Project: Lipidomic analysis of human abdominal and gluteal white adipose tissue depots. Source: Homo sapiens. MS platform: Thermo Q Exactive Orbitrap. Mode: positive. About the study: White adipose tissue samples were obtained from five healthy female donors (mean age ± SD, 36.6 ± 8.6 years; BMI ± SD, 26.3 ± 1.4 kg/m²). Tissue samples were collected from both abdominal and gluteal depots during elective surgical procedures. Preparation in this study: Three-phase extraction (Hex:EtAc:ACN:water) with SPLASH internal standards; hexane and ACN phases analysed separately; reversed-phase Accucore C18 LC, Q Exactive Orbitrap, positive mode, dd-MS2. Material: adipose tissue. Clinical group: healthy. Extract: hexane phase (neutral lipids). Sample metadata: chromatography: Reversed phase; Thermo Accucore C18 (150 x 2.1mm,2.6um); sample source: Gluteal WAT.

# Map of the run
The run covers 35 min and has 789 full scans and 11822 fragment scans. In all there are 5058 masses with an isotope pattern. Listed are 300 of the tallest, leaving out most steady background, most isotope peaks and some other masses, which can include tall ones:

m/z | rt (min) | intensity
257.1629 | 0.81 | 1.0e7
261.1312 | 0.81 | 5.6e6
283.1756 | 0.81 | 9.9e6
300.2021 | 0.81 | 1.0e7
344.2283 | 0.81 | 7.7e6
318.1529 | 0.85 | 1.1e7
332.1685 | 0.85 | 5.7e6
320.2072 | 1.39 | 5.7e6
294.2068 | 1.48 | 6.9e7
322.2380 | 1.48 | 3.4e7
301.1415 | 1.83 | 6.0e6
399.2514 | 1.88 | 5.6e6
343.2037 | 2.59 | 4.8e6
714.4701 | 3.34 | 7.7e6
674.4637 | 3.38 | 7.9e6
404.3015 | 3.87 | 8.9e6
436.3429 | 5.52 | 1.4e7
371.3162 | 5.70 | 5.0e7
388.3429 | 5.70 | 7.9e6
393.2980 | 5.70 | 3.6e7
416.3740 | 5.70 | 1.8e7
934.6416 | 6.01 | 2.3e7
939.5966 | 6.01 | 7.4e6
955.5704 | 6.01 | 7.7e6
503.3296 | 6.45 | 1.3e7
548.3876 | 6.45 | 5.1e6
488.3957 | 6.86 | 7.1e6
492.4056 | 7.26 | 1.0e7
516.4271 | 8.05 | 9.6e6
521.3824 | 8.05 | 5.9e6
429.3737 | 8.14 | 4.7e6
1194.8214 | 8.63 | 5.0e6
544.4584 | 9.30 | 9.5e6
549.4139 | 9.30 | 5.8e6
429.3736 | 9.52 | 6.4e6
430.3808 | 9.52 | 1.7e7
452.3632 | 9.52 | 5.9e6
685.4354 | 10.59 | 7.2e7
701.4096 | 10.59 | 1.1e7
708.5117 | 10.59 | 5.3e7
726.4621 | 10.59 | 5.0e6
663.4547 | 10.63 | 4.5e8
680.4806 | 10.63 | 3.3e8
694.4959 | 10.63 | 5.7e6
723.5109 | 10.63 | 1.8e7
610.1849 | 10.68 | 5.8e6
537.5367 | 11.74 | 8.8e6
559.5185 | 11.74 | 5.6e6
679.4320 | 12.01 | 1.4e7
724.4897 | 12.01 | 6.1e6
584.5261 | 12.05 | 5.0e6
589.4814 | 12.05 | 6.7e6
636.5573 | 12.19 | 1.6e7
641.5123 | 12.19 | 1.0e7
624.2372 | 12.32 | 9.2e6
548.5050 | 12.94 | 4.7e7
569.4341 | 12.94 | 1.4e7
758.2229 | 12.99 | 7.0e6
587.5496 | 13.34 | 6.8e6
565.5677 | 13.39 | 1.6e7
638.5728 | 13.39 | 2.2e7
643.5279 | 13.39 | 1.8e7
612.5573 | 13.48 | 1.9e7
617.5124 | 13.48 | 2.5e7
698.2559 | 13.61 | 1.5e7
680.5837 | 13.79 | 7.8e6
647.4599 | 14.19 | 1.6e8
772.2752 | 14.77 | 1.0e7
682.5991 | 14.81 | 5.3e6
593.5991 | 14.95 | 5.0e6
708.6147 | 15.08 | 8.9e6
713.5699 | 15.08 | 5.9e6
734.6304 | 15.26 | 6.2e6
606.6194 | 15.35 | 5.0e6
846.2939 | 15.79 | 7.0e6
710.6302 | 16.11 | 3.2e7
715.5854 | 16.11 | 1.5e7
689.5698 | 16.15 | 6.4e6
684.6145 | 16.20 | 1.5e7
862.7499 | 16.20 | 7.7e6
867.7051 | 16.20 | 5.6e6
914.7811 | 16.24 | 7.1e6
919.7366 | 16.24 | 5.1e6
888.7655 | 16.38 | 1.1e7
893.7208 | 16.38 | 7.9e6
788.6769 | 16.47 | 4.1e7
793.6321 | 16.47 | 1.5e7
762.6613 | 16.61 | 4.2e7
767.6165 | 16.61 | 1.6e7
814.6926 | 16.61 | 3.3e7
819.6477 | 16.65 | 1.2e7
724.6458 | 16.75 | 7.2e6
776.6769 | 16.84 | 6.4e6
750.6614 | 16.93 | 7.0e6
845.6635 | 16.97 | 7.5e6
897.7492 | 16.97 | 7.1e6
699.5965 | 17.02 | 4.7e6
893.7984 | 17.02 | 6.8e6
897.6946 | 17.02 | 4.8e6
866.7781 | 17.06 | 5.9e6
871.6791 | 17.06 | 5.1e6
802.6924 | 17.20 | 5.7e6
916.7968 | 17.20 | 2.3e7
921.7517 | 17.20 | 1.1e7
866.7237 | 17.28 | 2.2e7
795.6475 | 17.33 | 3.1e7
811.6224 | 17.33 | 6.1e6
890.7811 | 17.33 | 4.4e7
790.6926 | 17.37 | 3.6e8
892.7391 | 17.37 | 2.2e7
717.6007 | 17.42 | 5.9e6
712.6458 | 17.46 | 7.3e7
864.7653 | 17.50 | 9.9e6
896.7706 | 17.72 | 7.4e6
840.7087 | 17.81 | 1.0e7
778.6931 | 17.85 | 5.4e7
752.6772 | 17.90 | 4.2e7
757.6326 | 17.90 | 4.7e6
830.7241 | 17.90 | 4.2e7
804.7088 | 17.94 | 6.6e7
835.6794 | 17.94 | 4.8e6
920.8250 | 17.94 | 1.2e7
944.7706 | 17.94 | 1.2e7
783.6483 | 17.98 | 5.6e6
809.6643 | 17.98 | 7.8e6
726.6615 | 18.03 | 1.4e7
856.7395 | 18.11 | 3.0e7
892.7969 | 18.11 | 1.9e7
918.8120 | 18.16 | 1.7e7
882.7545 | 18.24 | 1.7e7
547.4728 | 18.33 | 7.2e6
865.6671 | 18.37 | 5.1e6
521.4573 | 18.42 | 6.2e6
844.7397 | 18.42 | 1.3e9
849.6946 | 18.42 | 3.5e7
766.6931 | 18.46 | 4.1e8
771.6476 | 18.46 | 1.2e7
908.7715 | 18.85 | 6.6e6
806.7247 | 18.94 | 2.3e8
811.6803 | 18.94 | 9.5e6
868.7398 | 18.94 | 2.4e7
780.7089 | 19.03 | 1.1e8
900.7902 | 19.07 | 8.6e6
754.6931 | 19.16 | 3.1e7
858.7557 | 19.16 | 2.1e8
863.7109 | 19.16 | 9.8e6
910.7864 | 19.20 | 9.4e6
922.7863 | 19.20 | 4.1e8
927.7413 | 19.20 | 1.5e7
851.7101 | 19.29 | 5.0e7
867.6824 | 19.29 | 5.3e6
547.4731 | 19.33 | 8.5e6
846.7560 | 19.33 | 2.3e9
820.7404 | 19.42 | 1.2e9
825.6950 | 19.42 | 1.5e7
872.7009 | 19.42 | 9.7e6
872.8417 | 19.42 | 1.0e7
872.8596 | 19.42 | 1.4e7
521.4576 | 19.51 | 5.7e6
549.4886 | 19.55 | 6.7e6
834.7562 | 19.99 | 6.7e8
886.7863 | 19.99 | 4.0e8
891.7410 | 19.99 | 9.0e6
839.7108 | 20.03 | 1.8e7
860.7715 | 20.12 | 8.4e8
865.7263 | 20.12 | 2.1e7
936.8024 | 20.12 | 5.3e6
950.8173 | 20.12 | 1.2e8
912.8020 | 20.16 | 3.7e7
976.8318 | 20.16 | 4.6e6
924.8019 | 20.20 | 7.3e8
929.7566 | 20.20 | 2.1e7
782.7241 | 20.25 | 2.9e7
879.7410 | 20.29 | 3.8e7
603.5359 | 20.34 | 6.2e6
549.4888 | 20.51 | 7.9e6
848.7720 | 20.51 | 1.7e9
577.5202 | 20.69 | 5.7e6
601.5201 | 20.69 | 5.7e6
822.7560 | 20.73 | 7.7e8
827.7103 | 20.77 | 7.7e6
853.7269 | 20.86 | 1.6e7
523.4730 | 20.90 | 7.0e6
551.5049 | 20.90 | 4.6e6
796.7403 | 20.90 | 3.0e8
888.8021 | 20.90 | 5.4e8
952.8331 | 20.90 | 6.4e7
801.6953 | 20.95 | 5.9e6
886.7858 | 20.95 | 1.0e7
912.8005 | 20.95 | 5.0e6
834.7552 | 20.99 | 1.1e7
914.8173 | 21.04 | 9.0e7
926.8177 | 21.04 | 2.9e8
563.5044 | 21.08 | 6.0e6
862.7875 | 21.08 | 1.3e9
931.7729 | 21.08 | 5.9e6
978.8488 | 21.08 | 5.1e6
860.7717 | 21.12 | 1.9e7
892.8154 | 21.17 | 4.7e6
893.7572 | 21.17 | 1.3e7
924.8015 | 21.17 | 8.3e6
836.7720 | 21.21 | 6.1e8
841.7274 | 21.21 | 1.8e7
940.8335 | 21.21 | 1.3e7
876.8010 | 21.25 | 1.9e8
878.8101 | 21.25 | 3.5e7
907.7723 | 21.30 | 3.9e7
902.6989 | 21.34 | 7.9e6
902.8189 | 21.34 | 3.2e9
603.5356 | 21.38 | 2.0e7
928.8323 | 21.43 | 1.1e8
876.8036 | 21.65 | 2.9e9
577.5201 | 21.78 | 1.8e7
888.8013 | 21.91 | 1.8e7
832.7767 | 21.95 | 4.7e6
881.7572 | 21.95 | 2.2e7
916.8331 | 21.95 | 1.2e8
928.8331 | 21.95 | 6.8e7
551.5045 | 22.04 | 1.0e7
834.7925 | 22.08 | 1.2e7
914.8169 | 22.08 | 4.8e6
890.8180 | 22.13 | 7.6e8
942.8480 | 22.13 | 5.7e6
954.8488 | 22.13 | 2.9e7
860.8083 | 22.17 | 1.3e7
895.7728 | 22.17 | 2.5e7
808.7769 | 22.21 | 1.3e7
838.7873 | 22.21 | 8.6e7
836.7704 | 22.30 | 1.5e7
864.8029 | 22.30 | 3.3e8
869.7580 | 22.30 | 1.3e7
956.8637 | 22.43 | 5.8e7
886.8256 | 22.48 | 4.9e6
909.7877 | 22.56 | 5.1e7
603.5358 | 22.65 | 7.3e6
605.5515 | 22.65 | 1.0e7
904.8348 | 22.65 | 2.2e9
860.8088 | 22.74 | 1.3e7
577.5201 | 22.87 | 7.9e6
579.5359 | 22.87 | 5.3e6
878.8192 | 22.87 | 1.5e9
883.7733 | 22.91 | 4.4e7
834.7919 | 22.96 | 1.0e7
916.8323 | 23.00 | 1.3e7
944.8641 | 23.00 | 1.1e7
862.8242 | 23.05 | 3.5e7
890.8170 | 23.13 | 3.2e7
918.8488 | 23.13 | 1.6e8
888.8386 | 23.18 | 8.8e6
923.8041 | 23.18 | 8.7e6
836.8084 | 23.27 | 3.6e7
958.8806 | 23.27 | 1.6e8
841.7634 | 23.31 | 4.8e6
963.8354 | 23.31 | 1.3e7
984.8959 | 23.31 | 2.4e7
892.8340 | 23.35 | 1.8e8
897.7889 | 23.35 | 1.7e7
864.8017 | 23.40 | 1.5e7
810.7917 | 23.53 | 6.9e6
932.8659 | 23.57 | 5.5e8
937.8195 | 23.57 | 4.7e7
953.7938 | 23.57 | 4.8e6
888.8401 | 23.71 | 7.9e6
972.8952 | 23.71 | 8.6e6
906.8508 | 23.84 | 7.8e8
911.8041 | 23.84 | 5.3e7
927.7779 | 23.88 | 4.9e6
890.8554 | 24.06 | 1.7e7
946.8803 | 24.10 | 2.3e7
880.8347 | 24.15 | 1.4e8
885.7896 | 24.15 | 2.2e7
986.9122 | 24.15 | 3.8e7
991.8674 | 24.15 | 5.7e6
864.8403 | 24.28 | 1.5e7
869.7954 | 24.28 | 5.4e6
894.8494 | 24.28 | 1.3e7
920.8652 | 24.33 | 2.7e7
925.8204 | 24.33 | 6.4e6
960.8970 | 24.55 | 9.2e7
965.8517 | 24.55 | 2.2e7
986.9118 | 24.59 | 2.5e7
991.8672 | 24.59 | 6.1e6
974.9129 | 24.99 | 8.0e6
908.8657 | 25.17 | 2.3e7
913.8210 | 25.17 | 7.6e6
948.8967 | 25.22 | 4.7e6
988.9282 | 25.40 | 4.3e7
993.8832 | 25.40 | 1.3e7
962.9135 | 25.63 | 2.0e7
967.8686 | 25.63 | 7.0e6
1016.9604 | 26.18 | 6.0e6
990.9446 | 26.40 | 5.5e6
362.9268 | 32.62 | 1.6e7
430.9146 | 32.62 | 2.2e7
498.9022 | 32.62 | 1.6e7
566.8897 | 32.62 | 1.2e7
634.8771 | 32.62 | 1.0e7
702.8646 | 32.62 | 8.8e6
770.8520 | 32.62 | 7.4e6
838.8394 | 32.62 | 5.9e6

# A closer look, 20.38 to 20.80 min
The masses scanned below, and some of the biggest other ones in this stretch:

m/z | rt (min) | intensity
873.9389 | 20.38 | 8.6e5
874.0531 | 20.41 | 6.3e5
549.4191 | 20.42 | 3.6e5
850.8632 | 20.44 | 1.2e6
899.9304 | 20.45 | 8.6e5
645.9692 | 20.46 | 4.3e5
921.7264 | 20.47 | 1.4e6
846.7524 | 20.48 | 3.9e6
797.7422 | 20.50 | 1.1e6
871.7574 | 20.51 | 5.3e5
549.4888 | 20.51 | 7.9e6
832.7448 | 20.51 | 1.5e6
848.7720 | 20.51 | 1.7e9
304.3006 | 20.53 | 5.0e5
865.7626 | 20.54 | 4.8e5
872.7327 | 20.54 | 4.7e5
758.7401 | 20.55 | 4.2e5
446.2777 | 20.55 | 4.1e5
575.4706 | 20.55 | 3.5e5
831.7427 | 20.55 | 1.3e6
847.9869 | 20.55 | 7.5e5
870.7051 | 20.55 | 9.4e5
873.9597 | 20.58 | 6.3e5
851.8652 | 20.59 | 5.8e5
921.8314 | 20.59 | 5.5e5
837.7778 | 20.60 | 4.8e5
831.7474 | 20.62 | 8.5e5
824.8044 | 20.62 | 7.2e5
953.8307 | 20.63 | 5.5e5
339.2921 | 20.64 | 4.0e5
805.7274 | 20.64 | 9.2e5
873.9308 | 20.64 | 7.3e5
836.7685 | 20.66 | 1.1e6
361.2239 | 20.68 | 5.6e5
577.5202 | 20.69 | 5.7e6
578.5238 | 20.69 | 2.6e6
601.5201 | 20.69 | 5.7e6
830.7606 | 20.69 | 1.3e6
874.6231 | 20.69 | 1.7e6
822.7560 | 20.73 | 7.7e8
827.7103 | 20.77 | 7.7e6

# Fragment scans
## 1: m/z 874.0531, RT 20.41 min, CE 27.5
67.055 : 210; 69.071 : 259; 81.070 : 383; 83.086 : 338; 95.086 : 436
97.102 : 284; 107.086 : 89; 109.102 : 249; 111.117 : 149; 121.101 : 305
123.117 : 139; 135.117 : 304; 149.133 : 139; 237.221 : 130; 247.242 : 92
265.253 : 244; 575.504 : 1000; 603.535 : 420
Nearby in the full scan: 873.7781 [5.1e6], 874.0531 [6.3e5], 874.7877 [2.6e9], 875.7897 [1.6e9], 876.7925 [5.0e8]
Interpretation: Fragments with one fitting formula: 111.117 C8H15+, 109.102 C8H13+, 107.086 C8H11+, 97.102 C7H13+, 95.086 C7H11+, 83.086 C6H11+, 81.070 C6H9+, 69.071 C5H9+, 67.055 C5H7+. The spectrum may be mixed.

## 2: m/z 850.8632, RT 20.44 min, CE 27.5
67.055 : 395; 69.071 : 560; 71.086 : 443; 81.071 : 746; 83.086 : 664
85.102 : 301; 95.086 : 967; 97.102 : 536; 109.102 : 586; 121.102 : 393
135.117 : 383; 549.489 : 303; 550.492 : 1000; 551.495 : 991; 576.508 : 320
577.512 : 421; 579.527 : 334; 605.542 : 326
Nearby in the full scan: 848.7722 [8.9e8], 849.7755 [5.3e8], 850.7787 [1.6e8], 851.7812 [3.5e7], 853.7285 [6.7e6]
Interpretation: Fragments with one fitting formula: 109.102 C8H13+, 97.102 C7H13+, 95.086 C7H11+, 85.102 C6H13+, 83.086 C6H11+, 81.071 C6H9+, 71.086 C5H11+, 69.071 C5H9+, 67.055 C5H7+. The spectrum may be mixed.

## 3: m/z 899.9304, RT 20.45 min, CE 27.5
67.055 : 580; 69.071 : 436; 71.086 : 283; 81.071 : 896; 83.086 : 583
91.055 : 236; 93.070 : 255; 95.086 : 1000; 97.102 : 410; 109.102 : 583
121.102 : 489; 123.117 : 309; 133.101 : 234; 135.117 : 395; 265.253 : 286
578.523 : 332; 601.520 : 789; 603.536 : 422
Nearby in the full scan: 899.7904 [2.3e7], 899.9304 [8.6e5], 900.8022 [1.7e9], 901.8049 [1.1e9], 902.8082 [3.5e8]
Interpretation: Fragments with one fitting formula: 133.101 C10H13+, 109.102 C8H13+, 97.102 C7H13+, 95.086 C7H11+, 93.070 C7H9+, 91.055 C7H7+, 83.086 C6H11+, 81.071 C6H9+, 71.086 C5H11+, 69.071 C5H9+, 67.055 C5H7+. Possible markers: 91.055 (benzyl or tropylium). The spectrum may be mixed.

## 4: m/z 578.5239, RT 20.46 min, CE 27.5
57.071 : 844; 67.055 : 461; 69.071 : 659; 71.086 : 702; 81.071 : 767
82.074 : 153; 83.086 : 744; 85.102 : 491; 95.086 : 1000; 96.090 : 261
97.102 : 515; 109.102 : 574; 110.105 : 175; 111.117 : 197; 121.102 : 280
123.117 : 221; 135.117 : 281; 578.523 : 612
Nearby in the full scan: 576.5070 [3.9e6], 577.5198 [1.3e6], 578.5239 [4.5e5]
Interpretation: Ion formula probably C37H69O4+.

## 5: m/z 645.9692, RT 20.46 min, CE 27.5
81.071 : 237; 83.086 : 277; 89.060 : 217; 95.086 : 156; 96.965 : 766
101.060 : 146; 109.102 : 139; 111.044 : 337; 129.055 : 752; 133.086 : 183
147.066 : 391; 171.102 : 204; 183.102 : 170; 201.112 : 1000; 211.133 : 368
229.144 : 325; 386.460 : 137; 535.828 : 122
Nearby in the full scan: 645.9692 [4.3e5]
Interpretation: Fragments with one fitting formula: 133.086 C6H13O3+, 129.055 C6H9O3+, 111.044 C6H7O2+, 109.102 C8H13+, 101.060 C5H9O2+, 95.086 C7H11+, 89.060 C4H9O2+, 83.086 C6H11+, 81.071 C6H9+. Possible markers: 133.086 (polyethylene glycol unit), 89.060 (polyethylene glycol unit).

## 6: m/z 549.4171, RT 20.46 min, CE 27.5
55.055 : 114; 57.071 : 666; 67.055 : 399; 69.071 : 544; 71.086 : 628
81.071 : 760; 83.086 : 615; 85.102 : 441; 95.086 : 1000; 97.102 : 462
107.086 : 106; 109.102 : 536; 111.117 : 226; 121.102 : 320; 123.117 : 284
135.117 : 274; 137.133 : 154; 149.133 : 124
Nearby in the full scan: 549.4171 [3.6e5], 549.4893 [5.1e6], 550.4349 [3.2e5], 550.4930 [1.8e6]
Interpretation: Fragments with one fitting formula: 111.117 C8H15+, 109.102 C8H13+, 107.086 C8H11+, 97.102 C7H13+, 95.086 C7H11+, 85.102 C6H13+, 83.086 C6H11+, 81.071 C6H9+, 71.086 C5H11+, 69.071 C5H9+, 67.055 C5H7+. The spectrum may be mixed.

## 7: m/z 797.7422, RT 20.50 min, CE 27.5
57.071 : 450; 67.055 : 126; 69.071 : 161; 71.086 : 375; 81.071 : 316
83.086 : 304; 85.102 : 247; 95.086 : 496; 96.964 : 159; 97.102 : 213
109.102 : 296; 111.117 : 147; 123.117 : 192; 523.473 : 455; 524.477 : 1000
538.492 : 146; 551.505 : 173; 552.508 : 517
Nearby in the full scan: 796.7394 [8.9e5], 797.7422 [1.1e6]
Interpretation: Composition C49H98NO6+; not identified further. The selected precursor is its M+1 isotope peak. Estimated probability 0.97.

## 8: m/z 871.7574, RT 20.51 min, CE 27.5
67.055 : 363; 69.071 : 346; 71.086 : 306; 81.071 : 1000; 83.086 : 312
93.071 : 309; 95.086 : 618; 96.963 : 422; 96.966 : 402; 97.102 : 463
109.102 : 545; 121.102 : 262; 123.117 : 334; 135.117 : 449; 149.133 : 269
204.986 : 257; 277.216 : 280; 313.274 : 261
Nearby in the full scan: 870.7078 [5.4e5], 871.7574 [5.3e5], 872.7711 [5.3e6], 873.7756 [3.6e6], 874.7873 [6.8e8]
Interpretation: Ion formula probably C55H100NO6+.

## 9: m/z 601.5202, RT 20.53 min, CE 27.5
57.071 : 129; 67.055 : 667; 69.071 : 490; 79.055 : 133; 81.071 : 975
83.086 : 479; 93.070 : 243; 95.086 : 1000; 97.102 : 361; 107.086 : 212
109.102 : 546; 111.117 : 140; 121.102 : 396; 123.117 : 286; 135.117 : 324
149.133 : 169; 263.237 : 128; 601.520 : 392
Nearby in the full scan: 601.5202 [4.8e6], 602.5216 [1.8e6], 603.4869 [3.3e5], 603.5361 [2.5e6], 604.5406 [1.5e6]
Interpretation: Composition C39H69O4+; not identified further. Estimated probability 0.99. Likely class: Glycerolipids.
Peak assignments: m/z 601.520 precursor | m/z 111.117 C8H15+ | m/z 109.102 C8H13+ | m/z 107.086 C8H11+ | m/z 97.102 C7H13+ | m/z 95.086 C7H11+ | m/z 93.070 C7H9+ | m/z 83.086 C6H11+ | m/z 81.071 C6H9+ | m/z 79.055 C6H7+ | m/z 69.071 C5H9+ | m/z 67.055 C5H7+ | m/z 57.071 C4H9+

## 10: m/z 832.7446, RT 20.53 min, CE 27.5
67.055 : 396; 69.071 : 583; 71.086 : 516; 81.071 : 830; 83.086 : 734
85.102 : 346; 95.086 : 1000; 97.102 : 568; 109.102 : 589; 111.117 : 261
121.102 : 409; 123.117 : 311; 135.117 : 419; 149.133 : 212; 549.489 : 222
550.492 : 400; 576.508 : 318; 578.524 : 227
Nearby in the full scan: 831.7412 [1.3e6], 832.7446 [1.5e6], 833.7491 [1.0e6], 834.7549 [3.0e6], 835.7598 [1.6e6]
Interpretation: Ion formula probably C53H99O6+.

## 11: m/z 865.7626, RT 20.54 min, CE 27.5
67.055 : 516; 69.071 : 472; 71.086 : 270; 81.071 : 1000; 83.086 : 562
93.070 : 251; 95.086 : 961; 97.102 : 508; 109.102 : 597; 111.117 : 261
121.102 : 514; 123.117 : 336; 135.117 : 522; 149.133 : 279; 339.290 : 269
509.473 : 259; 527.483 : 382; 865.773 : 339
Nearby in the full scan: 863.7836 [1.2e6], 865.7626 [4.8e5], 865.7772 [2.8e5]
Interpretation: Fragments with one fitting formula: 111.117 C8H15+, 109.102 C8H13+, 97.102 C7H13+, 95.086 C7H11+, 93.070 C7H9+, 83.086 C6H11+, 81.071 C6H9+, 71.086 C5H11+, 69.071 C5H9+, 67.055 C5H7+.

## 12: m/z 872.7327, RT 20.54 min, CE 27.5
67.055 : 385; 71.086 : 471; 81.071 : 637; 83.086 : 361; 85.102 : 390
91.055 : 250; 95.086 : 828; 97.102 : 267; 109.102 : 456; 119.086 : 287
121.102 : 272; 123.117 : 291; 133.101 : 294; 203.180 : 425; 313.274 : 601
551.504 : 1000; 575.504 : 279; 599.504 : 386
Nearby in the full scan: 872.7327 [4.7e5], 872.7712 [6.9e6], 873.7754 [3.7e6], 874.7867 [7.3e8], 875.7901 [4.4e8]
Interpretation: Ion formula probably C52H99NNaO7+. Another ion of the same compound would help confirm this. Estimated probability 0.52. The spectrum may be mixed.
Peak assignments: m/z 599.504 C37H68NaO4+ | m/z 313.274 C19H37O3+ | m/z 203.180 C15H23+ | m/z 133.101 C10H13+ | m/z 119.086 C9H11+ | m/z 109.102 C8H13+ | m/z 97.102 C7H13+ | m/z 95.086 C7H11+ | m/z 91.055 C7H7+ | m/z 85.102 C6H13+ | m/z 83.086 C6H11+ | m/z 81.071 C6H9+ | m/z 71.086 C5H11+ | m/z 67.055 C5H7+

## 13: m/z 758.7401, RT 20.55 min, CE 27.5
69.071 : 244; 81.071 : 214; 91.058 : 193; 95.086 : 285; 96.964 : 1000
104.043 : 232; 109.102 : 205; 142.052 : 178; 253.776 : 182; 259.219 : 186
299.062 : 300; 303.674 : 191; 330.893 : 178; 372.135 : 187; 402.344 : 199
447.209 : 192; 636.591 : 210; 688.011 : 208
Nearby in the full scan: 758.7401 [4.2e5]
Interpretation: Fragments with one fitting formula: 109.102 C8H13+, 95.086 C7H11+, 81.071 C6H9+, 69.071 C5H9+.

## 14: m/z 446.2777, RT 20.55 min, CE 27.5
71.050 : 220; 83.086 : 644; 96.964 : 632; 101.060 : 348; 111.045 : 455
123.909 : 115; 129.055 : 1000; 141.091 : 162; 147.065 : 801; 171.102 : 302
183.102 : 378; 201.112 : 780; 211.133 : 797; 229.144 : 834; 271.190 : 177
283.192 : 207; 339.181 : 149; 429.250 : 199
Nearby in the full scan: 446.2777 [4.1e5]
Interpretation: Ion C22H40NO8+, likely [M+NH4]+ of C22H36O8; structure open. Estimated probability 0.90.
Candidates for C22H36O8 [M+NH4]+, with the chance of each: 0.09 O=C1CCCCC(=O)OCCCCOC(=O)CCCCC(=O)OCCCCCCO1 (in silico) | 0.04 CC1(C)COC(=O)CCCCC(=O)OCC(C)(C)COC(=O)CCCCC(=O)OC1 | 0.03 O=C1CCCCCCC(=O)OCCCCOC(=O)CCCCC(=O)OCCCCO1 (in silico) | 0.84 not listed
Peak assignments: m/z 429.250 C22H37O8+ | m/z 283.192 C16H27O4+ | m/z 229.144 C12H21O4+ | m/z 211.133 C12H19O3+ | m/z 201.112 C10H17O4+ | m/z 183.102 C10H15O3+ | m/z 171.102 C9H15O3+ | m/z 147.065 C6H11O4+ | m/z 141.091 C8H13O2+ | m/z 129.055 C6H9O3+ | m/z 111.045 C6H7O2+ | m/z 101.060 C5H9O2+ | m/z 83.086 C6H11+ | m/z 71.050 C4H7O+

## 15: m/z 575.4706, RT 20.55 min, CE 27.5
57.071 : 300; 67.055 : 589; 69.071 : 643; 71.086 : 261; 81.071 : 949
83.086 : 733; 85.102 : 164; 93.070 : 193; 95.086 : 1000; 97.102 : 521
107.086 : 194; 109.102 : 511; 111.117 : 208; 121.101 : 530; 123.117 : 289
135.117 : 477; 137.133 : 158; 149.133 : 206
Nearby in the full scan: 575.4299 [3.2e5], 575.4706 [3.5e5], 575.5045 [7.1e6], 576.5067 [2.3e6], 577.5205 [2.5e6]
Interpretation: Ion formula probably C36H63O5+. The spectrum may be mixed.
Peak assignments: m/z 111.117 C8H15+ | m/z 109.102 C8H13+ | m/z 107.086 C8H11+ | m/z 97.102 C7H13+ | m/z 95.086 C7H11+ | m/z 93.070 C7H9+ | m/z 85.102 C6H13+ | m/z 83.086 C6H11+ | m/z 81.071 C6H9+ | m/z 71.086 C5H11+ | m/z 69.071 C5H9+ | m/z 67.055 C5H7+ | m/z 57.071 C4H9+

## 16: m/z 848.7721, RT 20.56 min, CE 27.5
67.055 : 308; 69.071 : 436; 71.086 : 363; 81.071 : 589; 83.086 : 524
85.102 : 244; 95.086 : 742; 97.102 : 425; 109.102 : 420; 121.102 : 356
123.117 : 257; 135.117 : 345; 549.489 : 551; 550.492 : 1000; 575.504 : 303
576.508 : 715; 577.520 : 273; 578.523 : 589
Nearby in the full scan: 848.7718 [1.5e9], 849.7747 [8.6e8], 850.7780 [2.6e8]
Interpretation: Level 3: TG 50:2 | C53H98O6 | [M+NH4]+. Only the total of carbons and double bonds is known.
Peak assignments: m/z 577.520 C37H69O4+ | m/z 575.504 C37H67O4+ | m/z 549.489 C35H65O4+ | m/z 109.102 C8H13+ | m/z 97.102 C7H13+ | m/z 95.086 C7H11+ | m/z 85.102 C6H13+ | m/z 83.086 C6H11+ | m/z 81.071 C6H9+ | m/z 71.086 C5H11+ | m/z 69.071 C5H9+ | m/z 67.055 C5H7+

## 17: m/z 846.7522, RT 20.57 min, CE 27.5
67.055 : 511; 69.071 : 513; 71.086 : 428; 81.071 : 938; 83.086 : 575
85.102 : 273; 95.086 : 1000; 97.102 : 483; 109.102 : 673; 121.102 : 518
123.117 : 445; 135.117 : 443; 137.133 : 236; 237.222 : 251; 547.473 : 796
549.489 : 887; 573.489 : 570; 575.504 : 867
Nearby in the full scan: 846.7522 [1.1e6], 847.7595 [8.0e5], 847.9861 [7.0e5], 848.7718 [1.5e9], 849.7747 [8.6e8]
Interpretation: Ion C53H100NO6+, likely [M+NH4]+ of C53H96O6; structure open. Estimated probability 0.99. Likely class: Glycerolipids.
Peak assignments: m/z 575.504 C37H67O4+ | m/z 573.489 C37H65O4+ | m/z 549.489 C35H65O4+ | m/z 547.473 C35H63O4+ | m/z 237.222 C16H29O+ | m/z 109.102 C8H13+ | m/z 97.102 C7H13+ | m/z 95.086 C7H11+ | m/z 85.102 C6H13+ | m/z 83.086 C6H11+ | m/z 81.071 C6H9+ | m/z 71.086 C5H11+ | m/z 69.071 C5H9+ | m/z 67.055 C5H7+

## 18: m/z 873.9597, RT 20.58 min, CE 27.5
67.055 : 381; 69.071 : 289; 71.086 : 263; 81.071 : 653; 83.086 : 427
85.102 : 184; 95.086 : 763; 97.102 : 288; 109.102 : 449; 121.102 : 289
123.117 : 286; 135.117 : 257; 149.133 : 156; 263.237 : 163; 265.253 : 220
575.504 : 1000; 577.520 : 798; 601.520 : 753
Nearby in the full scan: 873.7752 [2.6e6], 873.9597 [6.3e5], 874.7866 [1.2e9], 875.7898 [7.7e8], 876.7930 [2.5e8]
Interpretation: Fragments with one fitting formula: 109.102 C8H13+, 97.102 C7H13+, 95.086 C7H11+, 85.102 C6H13+, 83.086 C6H11+, 81.071 C6H9+, 71.086 C5H11+, 69.071 C5H9+, 67.055 C5H7+. The spectrum may be mixed.

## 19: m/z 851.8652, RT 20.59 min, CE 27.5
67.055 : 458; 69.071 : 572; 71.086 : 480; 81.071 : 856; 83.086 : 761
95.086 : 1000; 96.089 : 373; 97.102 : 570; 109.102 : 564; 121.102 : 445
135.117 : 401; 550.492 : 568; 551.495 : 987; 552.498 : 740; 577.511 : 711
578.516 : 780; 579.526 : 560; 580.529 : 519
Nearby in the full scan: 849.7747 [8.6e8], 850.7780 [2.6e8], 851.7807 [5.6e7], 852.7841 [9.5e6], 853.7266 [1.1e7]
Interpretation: Fragments with one fitting formula: 109.102 C8H13+, 97.102 C7H13+, 95.086 C7H11+, 83.086 C6H11+, 81.071 C6H9+, 71.086 C5H11+, 69.071 C5H9+, 67.055 C5H7+. The spectrum may be mixed.

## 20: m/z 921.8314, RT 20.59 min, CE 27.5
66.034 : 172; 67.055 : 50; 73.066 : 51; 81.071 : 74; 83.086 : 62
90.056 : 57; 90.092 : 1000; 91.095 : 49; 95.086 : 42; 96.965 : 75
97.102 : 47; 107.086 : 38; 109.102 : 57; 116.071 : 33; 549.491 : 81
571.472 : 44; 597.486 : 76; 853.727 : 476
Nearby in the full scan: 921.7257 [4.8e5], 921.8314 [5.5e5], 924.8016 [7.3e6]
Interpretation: Fragments with one fitting formula: 109.102 C8H13+, 90.092 C4H12NO+, 90.056 C3H8NO2+, 83.086 C6H11+, 81.071 C6H9+, 73.066 C4H9O+, 67.055 C5H7+, 66.034 C4H4N+.

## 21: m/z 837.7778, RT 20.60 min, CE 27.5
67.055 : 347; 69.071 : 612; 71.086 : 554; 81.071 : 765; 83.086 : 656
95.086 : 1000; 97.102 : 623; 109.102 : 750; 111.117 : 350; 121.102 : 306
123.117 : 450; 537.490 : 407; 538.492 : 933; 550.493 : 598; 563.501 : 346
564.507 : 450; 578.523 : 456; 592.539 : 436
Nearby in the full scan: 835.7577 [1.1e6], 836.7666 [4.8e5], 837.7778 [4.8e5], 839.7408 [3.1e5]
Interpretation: Ion formula probably C52H102NO6+.

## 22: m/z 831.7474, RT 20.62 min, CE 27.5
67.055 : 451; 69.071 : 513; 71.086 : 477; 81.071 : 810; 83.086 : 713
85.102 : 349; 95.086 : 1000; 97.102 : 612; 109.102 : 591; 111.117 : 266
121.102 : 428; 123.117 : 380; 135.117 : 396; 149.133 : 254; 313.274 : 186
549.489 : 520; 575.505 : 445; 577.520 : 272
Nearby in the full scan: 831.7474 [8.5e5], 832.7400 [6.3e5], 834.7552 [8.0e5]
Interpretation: Ion formula probably C53H99O6+.
Peak assignments: m/z 577.520 C37H69O4+ | m/z 575.505 C37H67O4+ | m/z 549.489 C35H65O4+ | m/z 111.117 C8H15+ | m/z 109.102 C8H13+ | m/z 97.102 C7H13+ | m/z 95.086 C7H11+ | m/z 85.102 C6H13+ | m/z 83.086 C6H11+ | m/z 81.071 C6H9+ | m/z 71.086 C5H11+ | m/z 69.071 C5H9+ | m/z 67.055 C5H7+

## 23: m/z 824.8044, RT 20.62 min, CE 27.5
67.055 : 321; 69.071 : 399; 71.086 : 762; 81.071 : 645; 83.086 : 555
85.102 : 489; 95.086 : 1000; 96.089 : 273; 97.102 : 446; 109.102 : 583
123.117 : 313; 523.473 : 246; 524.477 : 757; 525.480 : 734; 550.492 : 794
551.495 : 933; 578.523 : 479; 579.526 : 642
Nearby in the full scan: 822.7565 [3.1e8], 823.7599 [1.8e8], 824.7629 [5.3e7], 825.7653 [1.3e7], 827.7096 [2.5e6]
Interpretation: Fragments with one fitting formula: 109.102 C8H13+, 97.102 C7H13+, 95.086 C7H11+, 85.102 C6H13+, 83.086 C6H11+, 81.071 C6H9+, 71.086 C5H11+, 69.071 C5H9+, 67.055 C5H7+. The spectrum may be mixed.

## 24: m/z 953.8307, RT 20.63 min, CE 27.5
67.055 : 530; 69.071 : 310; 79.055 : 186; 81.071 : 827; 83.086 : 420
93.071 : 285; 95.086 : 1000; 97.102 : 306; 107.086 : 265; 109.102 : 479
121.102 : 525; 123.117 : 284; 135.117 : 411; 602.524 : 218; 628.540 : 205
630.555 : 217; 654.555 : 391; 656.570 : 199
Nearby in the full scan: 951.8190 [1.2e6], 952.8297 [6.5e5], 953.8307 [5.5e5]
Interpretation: Ion formula probably C60H109N2O6+. Another ion of the same compound would help confirm this. Estimated probability 0.87.
Peak assignments: m/z 109.102 C8H13+ | m/z 107.086 C8H11+ | m/z 97.102 C7H13+ | m/z 95.086 C7H11+ | m/z 93.071 C7H9+ | m/z 83.086 C6H11+ | m/z 81.071 C6H9+ | m/z 79.055 C6H7+ | m/z 69.071 C5H9+ | m/z 67.055 C5H7+

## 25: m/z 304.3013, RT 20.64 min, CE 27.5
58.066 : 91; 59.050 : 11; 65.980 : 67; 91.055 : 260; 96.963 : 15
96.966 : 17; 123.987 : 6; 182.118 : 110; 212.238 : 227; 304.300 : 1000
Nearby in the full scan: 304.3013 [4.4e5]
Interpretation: Benzododecinium, CCCCCCCCCCCC[N+](C)(C)Cc1ccccc1 or a close isomer (C21H38N, [M]+). Estimated probability 0.97. Likely class: Benzene and substituted derivatives.
Peak assignments: m/z 304.300 precursor | m/z 212.238 C14H30N+ | m/z 91.055 C7H7+ | m/z 58.066 C3H8N+

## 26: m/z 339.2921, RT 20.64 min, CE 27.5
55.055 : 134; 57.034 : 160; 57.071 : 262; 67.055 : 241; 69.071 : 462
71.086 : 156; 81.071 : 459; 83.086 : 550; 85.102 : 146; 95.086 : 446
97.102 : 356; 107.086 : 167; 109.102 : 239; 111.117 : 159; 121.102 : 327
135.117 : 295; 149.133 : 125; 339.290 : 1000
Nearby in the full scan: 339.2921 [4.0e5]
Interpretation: Fragments with one fitting formula: 111.117 C8H15+, 109.102 C8H13+, 107.086 C8H11+, 97.102 C7H13+, 95.086 C7H11+, 85.102 C6H13+, 83.086 C6H11+, 81.071 C6H9+, 71.086 C5H11+, 69.071 C5H9+, 67.055 C5H7+.

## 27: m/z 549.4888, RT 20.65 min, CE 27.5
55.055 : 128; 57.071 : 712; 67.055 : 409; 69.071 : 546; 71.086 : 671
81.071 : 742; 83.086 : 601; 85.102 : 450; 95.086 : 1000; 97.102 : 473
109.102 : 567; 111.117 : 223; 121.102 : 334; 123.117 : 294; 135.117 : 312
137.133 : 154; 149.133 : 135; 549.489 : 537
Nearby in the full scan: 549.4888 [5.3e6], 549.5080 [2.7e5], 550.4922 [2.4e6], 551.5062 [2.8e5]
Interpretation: Comes out with scan 16, which has this ion among its fragments, so it may be a piece broken off in the ion source. Without that clue: Ion C35H65O4+, likely [M+H-H2O]+ of C35H66O5; structure open. Estimated probability 0.97. Likely class: Glycerolipids.
Peak assignments: m/z 549.489 precursor | m/z 111.117 C8H15+ | m/z 109.102 C8H13+ | m/z 97.102 C7H13+ | m/z 95.086 C7H11+ | m/z 85.102 C6H13+ | m/z 83.086 C6H11+ | m/z 81.071 C6H9+ | m/z 71.086 C5H11+ | m/z 69.071 C5H9+ | m/z 67.055 C5H7+ | m/z 57.071 C4H9+ | m/z 55.055 C4H7+

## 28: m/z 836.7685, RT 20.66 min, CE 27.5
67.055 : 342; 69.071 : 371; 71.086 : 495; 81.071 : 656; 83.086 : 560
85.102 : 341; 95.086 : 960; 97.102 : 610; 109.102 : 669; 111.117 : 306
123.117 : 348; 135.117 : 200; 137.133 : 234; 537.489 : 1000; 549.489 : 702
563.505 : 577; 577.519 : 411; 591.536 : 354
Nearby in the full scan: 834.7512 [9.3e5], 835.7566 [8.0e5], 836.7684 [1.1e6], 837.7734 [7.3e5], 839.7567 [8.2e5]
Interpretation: triacylglycerol; TG 49:1; C52H98O6; [M+NH4]+. Only the total of carbons and double bonds is known.
Peak assignments: m/z 591.536 C38H71O4+ | m/z 563.505 C36H67O4+ | m/z 549.489 C35H65O4+ | m/z 537.489 C34H65O4+ | m/z 111.117 C8H15+ | m/z 109.102 C8H13+ | m/z 97.102 C7H13+ | m/z 95.086 C7H11+ | m/z 85.102 C6H13+ | m/z 83.086 C6H11+ | m/z 81.071 C6H9+ | m/z 71.086 C5H11+ | m/z 69.071 C5H9+ | m/z 67.055 C5H7+

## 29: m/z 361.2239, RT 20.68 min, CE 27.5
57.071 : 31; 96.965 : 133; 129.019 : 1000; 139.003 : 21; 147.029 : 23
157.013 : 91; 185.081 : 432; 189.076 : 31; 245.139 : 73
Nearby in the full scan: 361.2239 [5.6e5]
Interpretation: [M+H]+ of C18H32O7, probably Tributyl citrate, CCCCOC(=O)CC(O)(CC(=O)OCCCC)C(=O)OCCCC. Estimated probability 0.83. Likely class: Carboxylic acids and derivatives.
Candidates for C18H32O7 [M+H]+, with the chance of each: 0.83 Tributyl citrate, CCCCOC(=O)CC(O)(CC(=O)OCCCC)C(=O)OCCCC | 0.05 tris(2-methylpropyl) 2-hydroxypropane-1,2,3-tricarboxylate, CC(C)COC(=O)CC(O)(CC(=O)OCC(C)C)C(=O)OCC(C)C | 0.12 not listed
Peak assignments: m/z 245.139 C12H21O5+ | m/z 185.081 C9H13O4+ | m/z 157.013 C6H5O5+ | m/z 129.019 C5H5O4+

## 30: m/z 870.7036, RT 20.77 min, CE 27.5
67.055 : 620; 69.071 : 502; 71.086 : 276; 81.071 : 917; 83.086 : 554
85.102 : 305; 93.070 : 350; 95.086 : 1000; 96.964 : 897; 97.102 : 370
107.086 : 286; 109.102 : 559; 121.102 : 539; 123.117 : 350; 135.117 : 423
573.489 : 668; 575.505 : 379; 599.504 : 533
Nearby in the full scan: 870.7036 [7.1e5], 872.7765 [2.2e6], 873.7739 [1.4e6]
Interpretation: Fragments with one fitting formula: 109.102 C8H13+, 107.086 C8H11+, 97.102 C7H13+, 95.086 C7H11+, 93.070 C7H9+, 85.102 C6H13+, 83.086 C6H11+, 81.071 C6H9+, 71.086 C5H11+, 69.071 C5H9+, 67.055 C5H7+.

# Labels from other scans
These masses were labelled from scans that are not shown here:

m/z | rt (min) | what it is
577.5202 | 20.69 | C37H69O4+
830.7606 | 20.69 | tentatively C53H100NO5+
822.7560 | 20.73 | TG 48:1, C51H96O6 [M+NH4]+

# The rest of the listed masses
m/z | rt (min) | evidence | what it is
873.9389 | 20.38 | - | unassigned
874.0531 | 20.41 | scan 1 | unassigned
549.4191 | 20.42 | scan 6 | unassigned
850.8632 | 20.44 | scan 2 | unassigned
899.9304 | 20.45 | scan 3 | unassigned
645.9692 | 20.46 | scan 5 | unassigned
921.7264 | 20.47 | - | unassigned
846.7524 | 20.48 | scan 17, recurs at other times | probably C53H96O6 [M+NH4]+ (perhaps background, or a peak's tail)
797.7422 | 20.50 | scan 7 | perhaps an isotope peak of C49H98NO6+
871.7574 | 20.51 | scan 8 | perhaps an isotope peak of C55H100NO6+
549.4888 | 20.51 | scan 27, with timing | C35H65O4+, probably an in-source fragment of the molecule that gives 848.7720 (TG 50:2)
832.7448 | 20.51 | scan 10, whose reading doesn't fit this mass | unassigned
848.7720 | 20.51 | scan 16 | TG 50:2, C53H98O6 [M+NH4]+
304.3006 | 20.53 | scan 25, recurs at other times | Benzododecinium or an isomer, C21H38N [M]+, usually a lab contaminant (perhaps background, or a peak's tail)
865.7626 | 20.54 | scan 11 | unassigned
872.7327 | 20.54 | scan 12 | tentatively C52H99NNaO7+ (the spectrum may be mixed)
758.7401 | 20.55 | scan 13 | unassigned
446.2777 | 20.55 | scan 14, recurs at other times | probably C22H36O8 [M+NH4]+ (perhaps background, or a peak's tail)
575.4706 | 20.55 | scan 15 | tentatively C36H63O5+ (the spectrum may be mixed)
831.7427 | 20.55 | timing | probably [M+H]+ of the molecule that gives 848.7720 (TG 50:2)
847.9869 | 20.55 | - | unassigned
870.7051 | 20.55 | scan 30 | unassigned
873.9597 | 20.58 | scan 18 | unassigned
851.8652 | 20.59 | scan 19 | unassigned
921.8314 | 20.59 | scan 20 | unassigned
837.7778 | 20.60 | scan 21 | perhaps an isotope peak of C52H102NO6+
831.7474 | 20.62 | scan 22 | tentatively C53H99O6+
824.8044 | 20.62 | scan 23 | unassigned
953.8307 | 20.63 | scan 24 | tentatively C60H109N2O6+
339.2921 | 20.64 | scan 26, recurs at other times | unassigned (perhaps background, or a peak's tail)
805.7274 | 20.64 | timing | probably [M+H]+ of the molecule that gives 822.7560 (TG 48:1)
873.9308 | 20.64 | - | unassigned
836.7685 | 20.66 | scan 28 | TG 49:1, C52H98O6 [M+NH4]+
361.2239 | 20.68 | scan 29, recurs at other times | likely Tributyl citrate, C18H32O7 [M+H]+, usually a lab contaminant (perhaps background, or a peak's tail)
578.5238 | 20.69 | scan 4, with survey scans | probably an isotope peak of 577.5202
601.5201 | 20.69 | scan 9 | C39H69O4+
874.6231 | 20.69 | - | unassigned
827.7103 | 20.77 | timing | probably [M+Na]+ of the molecule that gives 822.7560 (TG 48:1)

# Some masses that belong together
- At 20.51 min, 3 masses probably come from one molecule, TG 50:2 (C53H98O6): 848.7720 [M+NH4]+, 831.7427 [M+H]+ and 549.4888 fragment.
- At 20.73 min, 3 masses probably come from one molecule, TG 48:1 (C51H96O6): 822.7560 [M+NH4]+, 805.7274 [M+H]+ and 827.7103 [M+Na]+.